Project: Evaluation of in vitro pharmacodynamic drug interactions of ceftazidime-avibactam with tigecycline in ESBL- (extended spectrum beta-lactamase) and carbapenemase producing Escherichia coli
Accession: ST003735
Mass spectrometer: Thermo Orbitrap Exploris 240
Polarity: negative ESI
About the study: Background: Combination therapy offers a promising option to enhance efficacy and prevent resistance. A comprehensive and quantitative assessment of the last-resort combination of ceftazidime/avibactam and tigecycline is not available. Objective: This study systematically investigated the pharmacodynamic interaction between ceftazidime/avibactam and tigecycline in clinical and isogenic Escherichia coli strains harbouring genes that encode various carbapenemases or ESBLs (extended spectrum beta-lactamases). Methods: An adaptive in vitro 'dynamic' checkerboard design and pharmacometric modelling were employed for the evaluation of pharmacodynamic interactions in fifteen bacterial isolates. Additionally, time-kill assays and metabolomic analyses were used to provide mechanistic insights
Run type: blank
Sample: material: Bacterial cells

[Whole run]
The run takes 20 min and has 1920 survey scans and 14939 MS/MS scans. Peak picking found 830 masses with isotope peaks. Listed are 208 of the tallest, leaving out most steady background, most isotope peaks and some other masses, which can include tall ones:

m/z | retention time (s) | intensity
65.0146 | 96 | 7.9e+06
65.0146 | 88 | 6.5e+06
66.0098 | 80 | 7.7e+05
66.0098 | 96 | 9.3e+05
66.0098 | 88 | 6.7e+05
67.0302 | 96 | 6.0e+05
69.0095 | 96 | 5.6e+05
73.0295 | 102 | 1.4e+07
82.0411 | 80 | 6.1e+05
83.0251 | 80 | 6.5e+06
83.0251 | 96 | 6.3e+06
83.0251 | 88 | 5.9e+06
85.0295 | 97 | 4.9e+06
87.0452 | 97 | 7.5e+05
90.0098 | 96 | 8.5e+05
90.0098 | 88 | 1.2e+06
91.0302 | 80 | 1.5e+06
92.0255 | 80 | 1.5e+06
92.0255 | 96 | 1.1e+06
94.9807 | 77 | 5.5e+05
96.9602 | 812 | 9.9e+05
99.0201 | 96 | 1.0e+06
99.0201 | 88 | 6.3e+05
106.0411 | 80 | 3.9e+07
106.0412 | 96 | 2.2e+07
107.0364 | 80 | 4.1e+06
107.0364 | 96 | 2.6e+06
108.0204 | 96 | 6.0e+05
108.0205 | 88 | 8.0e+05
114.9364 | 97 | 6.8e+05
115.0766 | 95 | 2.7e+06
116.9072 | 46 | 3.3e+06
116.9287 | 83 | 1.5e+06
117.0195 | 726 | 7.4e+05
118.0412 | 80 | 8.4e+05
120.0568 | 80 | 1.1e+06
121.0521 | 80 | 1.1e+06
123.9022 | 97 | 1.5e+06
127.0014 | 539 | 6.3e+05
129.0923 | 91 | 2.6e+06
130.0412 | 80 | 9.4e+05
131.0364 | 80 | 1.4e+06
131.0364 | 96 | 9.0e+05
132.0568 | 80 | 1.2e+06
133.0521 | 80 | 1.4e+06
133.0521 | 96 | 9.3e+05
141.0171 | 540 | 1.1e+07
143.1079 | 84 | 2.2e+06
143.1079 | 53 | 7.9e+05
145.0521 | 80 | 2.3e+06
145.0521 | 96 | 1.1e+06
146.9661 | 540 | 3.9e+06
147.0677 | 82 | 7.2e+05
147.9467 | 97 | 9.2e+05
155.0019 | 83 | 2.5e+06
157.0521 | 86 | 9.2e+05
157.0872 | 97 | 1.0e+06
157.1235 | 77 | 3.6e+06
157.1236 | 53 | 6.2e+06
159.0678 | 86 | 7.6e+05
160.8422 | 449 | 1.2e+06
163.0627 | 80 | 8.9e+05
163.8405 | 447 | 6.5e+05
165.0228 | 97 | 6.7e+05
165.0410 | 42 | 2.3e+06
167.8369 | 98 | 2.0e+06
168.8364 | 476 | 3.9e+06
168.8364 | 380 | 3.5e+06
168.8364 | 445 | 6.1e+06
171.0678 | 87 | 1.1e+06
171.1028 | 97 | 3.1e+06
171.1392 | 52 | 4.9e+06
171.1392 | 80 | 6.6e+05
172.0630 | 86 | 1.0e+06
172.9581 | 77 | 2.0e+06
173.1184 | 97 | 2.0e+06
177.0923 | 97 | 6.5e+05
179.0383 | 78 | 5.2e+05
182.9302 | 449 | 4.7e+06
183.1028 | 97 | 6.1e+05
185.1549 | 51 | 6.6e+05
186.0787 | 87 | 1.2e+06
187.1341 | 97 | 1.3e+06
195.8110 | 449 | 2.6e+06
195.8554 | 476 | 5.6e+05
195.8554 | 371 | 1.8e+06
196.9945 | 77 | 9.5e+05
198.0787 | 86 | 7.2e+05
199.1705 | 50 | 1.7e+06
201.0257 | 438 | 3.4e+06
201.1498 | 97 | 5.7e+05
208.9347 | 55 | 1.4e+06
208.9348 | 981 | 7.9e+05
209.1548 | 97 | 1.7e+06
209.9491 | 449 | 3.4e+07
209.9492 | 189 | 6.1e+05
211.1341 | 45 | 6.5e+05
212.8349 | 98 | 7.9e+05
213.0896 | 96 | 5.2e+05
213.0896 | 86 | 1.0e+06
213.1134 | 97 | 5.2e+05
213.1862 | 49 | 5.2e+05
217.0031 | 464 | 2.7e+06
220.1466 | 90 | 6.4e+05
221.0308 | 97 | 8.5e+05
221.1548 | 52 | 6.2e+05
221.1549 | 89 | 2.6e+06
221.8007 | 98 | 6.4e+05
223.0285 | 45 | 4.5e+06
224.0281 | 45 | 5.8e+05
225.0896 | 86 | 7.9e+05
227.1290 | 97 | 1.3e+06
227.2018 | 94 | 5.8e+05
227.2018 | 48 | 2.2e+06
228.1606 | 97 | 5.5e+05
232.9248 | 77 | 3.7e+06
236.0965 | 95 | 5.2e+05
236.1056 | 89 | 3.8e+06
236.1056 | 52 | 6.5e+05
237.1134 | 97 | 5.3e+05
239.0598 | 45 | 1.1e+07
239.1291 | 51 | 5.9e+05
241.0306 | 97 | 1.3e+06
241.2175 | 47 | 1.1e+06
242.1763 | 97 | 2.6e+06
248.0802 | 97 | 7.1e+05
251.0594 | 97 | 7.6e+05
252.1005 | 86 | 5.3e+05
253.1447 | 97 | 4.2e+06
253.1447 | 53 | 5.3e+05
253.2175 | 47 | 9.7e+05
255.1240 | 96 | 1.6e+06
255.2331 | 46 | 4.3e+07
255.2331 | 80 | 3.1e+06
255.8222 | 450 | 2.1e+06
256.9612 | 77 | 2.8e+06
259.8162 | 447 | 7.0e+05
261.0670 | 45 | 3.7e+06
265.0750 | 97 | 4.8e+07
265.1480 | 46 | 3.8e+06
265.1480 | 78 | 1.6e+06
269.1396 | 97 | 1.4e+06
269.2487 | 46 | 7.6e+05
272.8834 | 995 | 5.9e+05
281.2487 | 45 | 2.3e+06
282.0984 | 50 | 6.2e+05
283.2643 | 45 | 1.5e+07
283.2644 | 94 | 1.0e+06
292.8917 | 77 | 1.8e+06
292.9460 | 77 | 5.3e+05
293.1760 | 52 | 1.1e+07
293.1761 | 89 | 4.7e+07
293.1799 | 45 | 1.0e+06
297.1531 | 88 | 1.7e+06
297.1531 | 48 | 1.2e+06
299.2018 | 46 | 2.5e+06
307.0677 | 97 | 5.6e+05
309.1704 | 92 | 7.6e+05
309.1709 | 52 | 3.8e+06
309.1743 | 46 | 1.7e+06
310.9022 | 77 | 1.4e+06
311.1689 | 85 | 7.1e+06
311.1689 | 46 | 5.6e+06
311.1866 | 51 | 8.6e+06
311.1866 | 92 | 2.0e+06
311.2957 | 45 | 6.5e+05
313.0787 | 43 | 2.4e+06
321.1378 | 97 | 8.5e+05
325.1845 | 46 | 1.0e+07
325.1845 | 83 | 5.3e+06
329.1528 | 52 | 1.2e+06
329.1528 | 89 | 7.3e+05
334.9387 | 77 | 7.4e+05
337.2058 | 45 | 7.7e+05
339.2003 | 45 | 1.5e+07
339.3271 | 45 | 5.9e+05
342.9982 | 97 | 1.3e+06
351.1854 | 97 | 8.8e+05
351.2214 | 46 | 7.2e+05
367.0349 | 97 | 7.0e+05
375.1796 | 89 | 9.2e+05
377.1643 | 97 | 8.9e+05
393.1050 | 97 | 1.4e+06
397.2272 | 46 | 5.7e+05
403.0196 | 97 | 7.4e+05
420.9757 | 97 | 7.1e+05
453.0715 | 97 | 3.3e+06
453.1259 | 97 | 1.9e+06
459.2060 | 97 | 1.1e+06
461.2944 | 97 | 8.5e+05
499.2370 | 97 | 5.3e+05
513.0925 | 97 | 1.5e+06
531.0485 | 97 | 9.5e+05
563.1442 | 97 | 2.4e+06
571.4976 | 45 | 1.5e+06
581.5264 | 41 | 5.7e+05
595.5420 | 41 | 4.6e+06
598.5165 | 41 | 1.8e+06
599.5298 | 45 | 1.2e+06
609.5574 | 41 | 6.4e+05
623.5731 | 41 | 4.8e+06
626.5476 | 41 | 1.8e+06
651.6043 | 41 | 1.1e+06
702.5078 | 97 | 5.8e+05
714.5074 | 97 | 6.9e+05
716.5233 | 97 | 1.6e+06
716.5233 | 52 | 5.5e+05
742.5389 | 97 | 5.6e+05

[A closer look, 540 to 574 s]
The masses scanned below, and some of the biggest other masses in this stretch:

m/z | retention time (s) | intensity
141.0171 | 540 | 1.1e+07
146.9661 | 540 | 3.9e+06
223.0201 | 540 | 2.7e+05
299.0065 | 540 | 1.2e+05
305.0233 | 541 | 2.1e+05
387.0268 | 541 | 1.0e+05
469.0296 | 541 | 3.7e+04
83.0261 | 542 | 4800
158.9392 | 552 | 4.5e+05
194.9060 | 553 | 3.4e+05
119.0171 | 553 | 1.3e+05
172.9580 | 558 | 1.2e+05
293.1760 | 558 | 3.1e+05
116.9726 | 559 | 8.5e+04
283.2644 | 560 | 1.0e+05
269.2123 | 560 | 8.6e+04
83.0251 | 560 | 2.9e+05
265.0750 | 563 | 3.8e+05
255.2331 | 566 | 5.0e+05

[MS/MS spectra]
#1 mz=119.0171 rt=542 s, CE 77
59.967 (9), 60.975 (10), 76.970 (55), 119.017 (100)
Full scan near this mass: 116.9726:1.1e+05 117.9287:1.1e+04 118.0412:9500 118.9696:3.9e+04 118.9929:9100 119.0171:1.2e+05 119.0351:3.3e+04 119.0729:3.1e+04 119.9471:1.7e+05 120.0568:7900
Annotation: Tentative composition C4H7O2S-. (p = 0.51) Class: Sulfonyls. The spectrum may be mixed.
Peaks: 119.017 = C4H7O2S- precursor | 76.970 = CHO2S- (loss of C3H6) | 60.975 = CHOS- (loss of C3H6O)

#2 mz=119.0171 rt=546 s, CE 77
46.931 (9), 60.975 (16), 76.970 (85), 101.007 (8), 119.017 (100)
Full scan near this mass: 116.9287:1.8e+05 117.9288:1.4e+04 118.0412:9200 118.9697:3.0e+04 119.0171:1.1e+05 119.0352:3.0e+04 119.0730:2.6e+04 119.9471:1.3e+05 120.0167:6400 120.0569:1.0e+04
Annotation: Tentative composition C4H7O2S-. (p = 0.51).
Peaks: 119.017 = C4H7O2S- precursor | 101.007 = C4H5OS- (loss of H2O) | 76.970 = CHO2S- (loss of C3H6) | 60.975 = CHOS- (loss of C3H6O)

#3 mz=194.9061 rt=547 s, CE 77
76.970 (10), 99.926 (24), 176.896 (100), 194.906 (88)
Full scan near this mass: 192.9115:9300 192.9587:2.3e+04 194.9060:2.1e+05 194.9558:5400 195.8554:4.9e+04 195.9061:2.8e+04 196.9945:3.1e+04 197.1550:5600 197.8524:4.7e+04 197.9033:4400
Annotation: Likely inorganic or metal-containing ion. (p = 0.80)

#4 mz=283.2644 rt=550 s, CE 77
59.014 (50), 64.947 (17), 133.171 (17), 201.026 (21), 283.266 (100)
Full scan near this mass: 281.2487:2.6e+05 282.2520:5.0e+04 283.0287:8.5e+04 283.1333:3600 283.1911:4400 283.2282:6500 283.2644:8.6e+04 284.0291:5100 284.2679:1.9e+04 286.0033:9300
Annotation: Tentative composition C18H35O2-. The spectrum may be mixed.

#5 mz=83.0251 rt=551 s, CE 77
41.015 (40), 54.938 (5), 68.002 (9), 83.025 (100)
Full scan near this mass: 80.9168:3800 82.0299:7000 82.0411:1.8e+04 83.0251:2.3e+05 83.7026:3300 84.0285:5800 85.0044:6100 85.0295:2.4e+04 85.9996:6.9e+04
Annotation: C3H3N2O-; most likely C3H4N2O as [M-H]-. No structure assigned. (p = 0.73).
Peaks: 83.025 = C3H3N2O- precursor | 68.002 = C2N2O-•

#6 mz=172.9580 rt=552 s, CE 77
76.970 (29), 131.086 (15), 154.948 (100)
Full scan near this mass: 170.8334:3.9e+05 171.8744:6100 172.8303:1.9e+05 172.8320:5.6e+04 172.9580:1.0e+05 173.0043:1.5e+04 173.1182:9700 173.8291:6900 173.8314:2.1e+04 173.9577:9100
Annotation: Tentative composition C2H5O5S2-. This scan alone may not settle the call. (p = 0.85) The spectrum may be mixed.
Peaks: 154.948 = C2H3O4S2- (loss of H2O) | 76.970 = CHO2S- (loss of CH4O3S)

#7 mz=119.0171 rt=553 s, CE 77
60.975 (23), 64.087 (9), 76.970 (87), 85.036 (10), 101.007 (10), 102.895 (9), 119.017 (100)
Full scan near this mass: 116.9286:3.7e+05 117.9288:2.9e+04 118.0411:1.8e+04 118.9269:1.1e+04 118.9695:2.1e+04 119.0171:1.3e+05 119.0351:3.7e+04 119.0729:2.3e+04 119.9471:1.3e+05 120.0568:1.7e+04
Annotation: Tentative composition C4H7O2S-. (p = 0.51).
Peaks: 119.017 = C4H7O2S- precursor | 101.007 = C4H5OS- (loss of H2O) | 76.970 = CHO2S- (loss of C3H6) | 60.975 = CHOS- (loss of C3H6O)

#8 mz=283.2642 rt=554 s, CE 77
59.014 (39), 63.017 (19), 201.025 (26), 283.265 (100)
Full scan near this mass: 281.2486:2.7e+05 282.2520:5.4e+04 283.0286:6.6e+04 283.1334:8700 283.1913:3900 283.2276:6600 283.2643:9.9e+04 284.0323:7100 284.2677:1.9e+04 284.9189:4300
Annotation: Ion formula C18H35O2-; adduct and structure open.

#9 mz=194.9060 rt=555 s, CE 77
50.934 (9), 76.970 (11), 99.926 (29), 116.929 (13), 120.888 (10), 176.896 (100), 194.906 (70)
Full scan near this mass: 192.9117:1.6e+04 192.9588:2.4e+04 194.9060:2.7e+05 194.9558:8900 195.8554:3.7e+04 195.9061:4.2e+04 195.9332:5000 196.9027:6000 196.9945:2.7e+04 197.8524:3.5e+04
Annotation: Likely inorganic or metal-containing ion. (p = 0.80)

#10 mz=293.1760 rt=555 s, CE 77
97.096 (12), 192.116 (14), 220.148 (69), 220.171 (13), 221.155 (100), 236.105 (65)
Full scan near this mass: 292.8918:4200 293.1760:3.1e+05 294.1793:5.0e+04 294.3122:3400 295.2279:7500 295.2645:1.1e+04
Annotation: C17H25O4-; most likely C17H26O4 as [M-H]-. No structure assigned. This scan alone may not settle the call. (p = 0.90).
Peaks: 236.105 = C13H16O4-• | 221.155 = C14H21O2- (loss of C3H4O2) | 192.116 = C12H16O2-•
Possible structures for C17H26O4 [M-H]- (probability): CC(C)(C)C1=CC(O)(CCC(=O)O)C=C(C(C)(C)C)C1=O (10%) | (3,5-ditert-butyl-4-hydroxyphenyl) 3-hydroxypropanoate, CC(C)(C)c1cc(OC(=O)CCO)cc(C(C)(C)C)c1O (8%) | something else (82%)

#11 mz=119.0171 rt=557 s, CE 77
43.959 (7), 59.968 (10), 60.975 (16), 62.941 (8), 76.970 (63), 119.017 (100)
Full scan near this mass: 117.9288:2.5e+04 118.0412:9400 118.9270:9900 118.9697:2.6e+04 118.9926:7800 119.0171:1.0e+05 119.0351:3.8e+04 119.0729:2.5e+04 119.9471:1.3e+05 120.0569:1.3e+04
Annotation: Tentative composition C4H7O2S-. (p = 0.51) The spectrum may be mixed.
Peaks: 119.017 = C4H7O2S- precursor | 76.970 = CHO2S- (loss of C3H6) | 60.975 = CHOS- (loss of C3H6O)

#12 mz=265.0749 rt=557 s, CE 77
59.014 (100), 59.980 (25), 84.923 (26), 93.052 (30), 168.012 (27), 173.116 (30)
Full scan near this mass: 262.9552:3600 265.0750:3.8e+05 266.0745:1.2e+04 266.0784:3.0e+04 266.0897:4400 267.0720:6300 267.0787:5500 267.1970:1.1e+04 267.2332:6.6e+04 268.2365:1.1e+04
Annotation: Tentative composition C10H17O6S-. This scan alone may not settle the call. Some main peaks are unassigned, so the spectrum may be mixed.

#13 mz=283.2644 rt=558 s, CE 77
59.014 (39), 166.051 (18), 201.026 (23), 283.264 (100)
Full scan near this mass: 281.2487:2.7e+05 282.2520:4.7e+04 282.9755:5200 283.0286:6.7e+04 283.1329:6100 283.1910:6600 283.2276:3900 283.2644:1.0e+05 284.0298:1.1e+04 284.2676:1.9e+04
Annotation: Tentative composition C18H35O2-.

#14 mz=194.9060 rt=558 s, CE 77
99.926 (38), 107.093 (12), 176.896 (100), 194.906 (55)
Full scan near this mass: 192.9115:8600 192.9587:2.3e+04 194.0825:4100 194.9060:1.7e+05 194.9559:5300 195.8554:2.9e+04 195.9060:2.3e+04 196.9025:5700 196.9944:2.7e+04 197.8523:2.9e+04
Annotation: Likely inorganic or metal-containing ion. (p = 0.80)

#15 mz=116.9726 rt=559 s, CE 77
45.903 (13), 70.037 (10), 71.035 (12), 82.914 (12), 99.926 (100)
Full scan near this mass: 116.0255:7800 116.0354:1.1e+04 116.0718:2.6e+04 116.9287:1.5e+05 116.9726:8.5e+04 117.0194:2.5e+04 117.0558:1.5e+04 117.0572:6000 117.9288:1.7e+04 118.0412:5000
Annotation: Likely inorganic or metal-containing ion. (p = 0.65) The spectrum may be mixed.

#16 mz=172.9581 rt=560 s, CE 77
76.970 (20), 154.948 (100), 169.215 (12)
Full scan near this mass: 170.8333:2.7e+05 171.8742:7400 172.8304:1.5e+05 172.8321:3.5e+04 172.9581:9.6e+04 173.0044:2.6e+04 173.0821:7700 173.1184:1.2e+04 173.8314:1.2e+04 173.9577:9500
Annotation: Tentative composition C2H5O5S2-. This scan alone may not settle the call. (p = 0.84) The spectrum may be mixed.
Peaks: 154.948 = C2H3O4S2- (loss of H2O) | 76.970 = CHO2S- (loss of CH4O3S)

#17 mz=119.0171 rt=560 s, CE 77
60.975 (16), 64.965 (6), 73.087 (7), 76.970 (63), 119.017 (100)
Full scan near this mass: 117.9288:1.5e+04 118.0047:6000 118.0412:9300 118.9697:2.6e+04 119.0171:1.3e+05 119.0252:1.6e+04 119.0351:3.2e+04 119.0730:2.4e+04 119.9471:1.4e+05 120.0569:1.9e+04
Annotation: C4H7O2S-; most likely C4H8O2S as [M-H]-. No structure assigned. (p = 0.73).
Peaks: 119.017 = C4H7O2S- precursor | 76.970 = CHO2S- (loss of C3H6) | 60.975 = CHOS- (loss of C3H6O)

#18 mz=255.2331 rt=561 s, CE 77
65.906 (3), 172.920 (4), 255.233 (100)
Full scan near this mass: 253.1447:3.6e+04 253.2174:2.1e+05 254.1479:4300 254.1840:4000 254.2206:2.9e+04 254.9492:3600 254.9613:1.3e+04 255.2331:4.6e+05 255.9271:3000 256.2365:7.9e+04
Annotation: Tentative composition C16H31O2-. This scan alone may not settle the call.

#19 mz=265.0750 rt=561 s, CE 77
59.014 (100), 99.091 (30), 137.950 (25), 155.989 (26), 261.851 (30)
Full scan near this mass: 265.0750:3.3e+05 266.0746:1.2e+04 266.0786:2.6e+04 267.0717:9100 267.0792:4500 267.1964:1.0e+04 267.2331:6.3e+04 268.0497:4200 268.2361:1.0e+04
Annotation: Tentative composition C10H17O6S-. This scan alone may not settle the call. Some main peaks are unassigned, so the spectrum may be mixed.

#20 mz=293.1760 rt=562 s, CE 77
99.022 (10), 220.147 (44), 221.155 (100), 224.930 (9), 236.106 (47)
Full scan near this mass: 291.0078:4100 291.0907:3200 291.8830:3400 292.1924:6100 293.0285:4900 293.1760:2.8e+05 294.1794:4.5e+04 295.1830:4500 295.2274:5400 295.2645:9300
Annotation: Candidate ion formulas, none certain: C17H25O4-, score 0.72. Top candidate: [M+CH3COO]- of C15H22O2. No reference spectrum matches.

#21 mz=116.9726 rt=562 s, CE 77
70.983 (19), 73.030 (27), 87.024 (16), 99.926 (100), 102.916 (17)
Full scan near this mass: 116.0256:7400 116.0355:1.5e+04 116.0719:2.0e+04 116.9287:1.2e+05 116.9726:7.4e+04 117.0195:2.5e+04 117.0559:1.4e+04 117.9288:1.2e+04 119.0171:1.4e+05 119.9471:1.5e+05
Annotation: Likely inorganic or metal-containing ion. (p = 0.65) The spectrum may be mixed.

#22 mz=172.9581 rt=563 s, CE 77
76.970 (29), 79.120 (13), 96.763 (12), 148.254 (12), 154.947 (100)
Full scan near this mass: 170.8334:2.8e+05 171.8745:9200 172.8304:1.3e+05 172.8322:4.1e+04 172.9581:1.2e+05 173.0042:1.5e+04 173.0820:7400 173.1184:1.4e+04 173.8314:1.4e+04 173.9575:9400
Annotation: Tentative composition C2H5O5S2-. This scan alone may not settle the call. (p = 0.84) The spectrum may be mixed.
Peaks: 154.947 = C2H3O4S2- (loss of H2O) | 76.970 = CHO2S- (loss of CH4O3S)

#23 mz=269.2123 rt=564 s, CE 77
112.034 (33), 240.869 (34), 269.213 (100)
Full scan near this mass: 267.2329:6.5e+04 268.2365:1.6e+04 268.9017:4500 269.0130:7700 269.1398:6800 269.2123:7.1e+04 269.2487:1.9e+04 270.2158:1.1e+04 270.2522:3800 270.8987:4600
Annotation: Ion formula C16H29O3-; adduct and structure open. This scan alone may not settle the call.

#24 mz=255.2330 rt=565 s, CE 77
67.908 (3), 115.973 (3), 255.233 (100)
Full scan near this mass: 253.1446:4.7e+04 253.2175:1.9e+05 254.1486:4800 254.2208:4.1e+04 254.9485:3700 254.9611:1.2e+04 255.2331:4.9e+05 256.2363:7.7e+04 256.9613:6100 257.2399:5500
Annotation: Tentative composition C16H31O2-. This scan alone may not settle the call.

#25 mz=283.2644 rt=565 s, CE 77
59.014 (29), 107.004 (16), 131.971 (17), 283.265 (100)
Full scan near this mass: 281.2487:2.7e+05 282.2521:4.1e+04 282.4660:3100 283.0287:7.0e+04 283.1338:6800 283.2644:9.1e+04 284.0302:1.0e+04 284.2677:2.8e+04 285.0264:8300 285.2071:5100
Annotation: Tentative composition C18H35O2-.

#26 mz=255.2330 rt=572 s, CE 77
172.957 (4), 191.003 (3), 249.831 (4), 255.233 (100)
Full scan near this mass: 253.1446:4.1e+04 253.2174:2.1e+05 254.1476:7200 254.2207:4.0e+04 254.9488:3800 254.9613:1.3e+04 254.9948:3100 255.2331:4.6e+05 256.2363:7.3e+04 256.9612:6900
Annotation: Ion formula C16H31O2-; adduct and structure open. This scan alone may not settle the call.

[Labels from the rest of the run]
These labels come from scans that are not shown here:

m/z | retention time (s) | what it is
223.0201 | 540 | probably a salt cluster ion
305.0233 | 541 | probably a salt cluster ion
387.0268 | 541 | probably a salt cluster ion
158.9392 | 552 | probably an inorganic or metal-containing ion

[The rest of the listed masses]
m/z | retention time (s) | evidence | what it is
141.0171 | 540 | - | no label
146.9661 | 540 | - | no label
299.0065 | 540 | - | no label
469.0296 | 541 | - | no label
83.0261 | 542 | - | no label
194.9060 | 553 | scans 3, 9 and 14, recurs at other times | probably an inorganic or metal-containing ion (perhaps background, or a peak's tail)
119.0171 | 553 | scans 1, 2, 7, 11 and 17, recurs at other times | probably C4H8O2S [M-H]- (perhaps background, or a peak's tail)
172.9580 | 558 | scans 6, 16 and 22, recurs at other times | tentatively C2H5O5S2- (the spectrum may be mixed) (perhaps background, or a peak's tail)
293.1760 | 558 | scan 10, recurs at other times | probably C17H26O4 [M-H]- (perhaps background, or a peak's tail)
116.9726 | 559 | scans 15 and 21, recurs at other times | probably an inorganic or metal-containing ion (perhaps background, or a peak's tail)
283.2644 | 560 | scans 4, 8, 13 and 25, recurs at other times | tentatively C18H35O2- (the spectrum may be mixed) (perhaps background, or a peak's tail)
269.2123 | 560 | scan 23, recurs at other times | probably C16H29O3- (perhaps background, or a peak's tail)
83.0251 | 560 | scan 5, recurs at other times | probably C3H4N2O [M-H]- (perhaps background, or a peak's tail)
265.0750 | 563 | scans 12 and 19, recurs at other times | tentatively C10H17O6S- (the spectrum may be mixed) (perhaps background, or a peak's tail)
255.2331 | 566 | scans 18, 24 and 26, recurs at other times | tentatively C16H31O2- (perhaps background, or a peak's tail)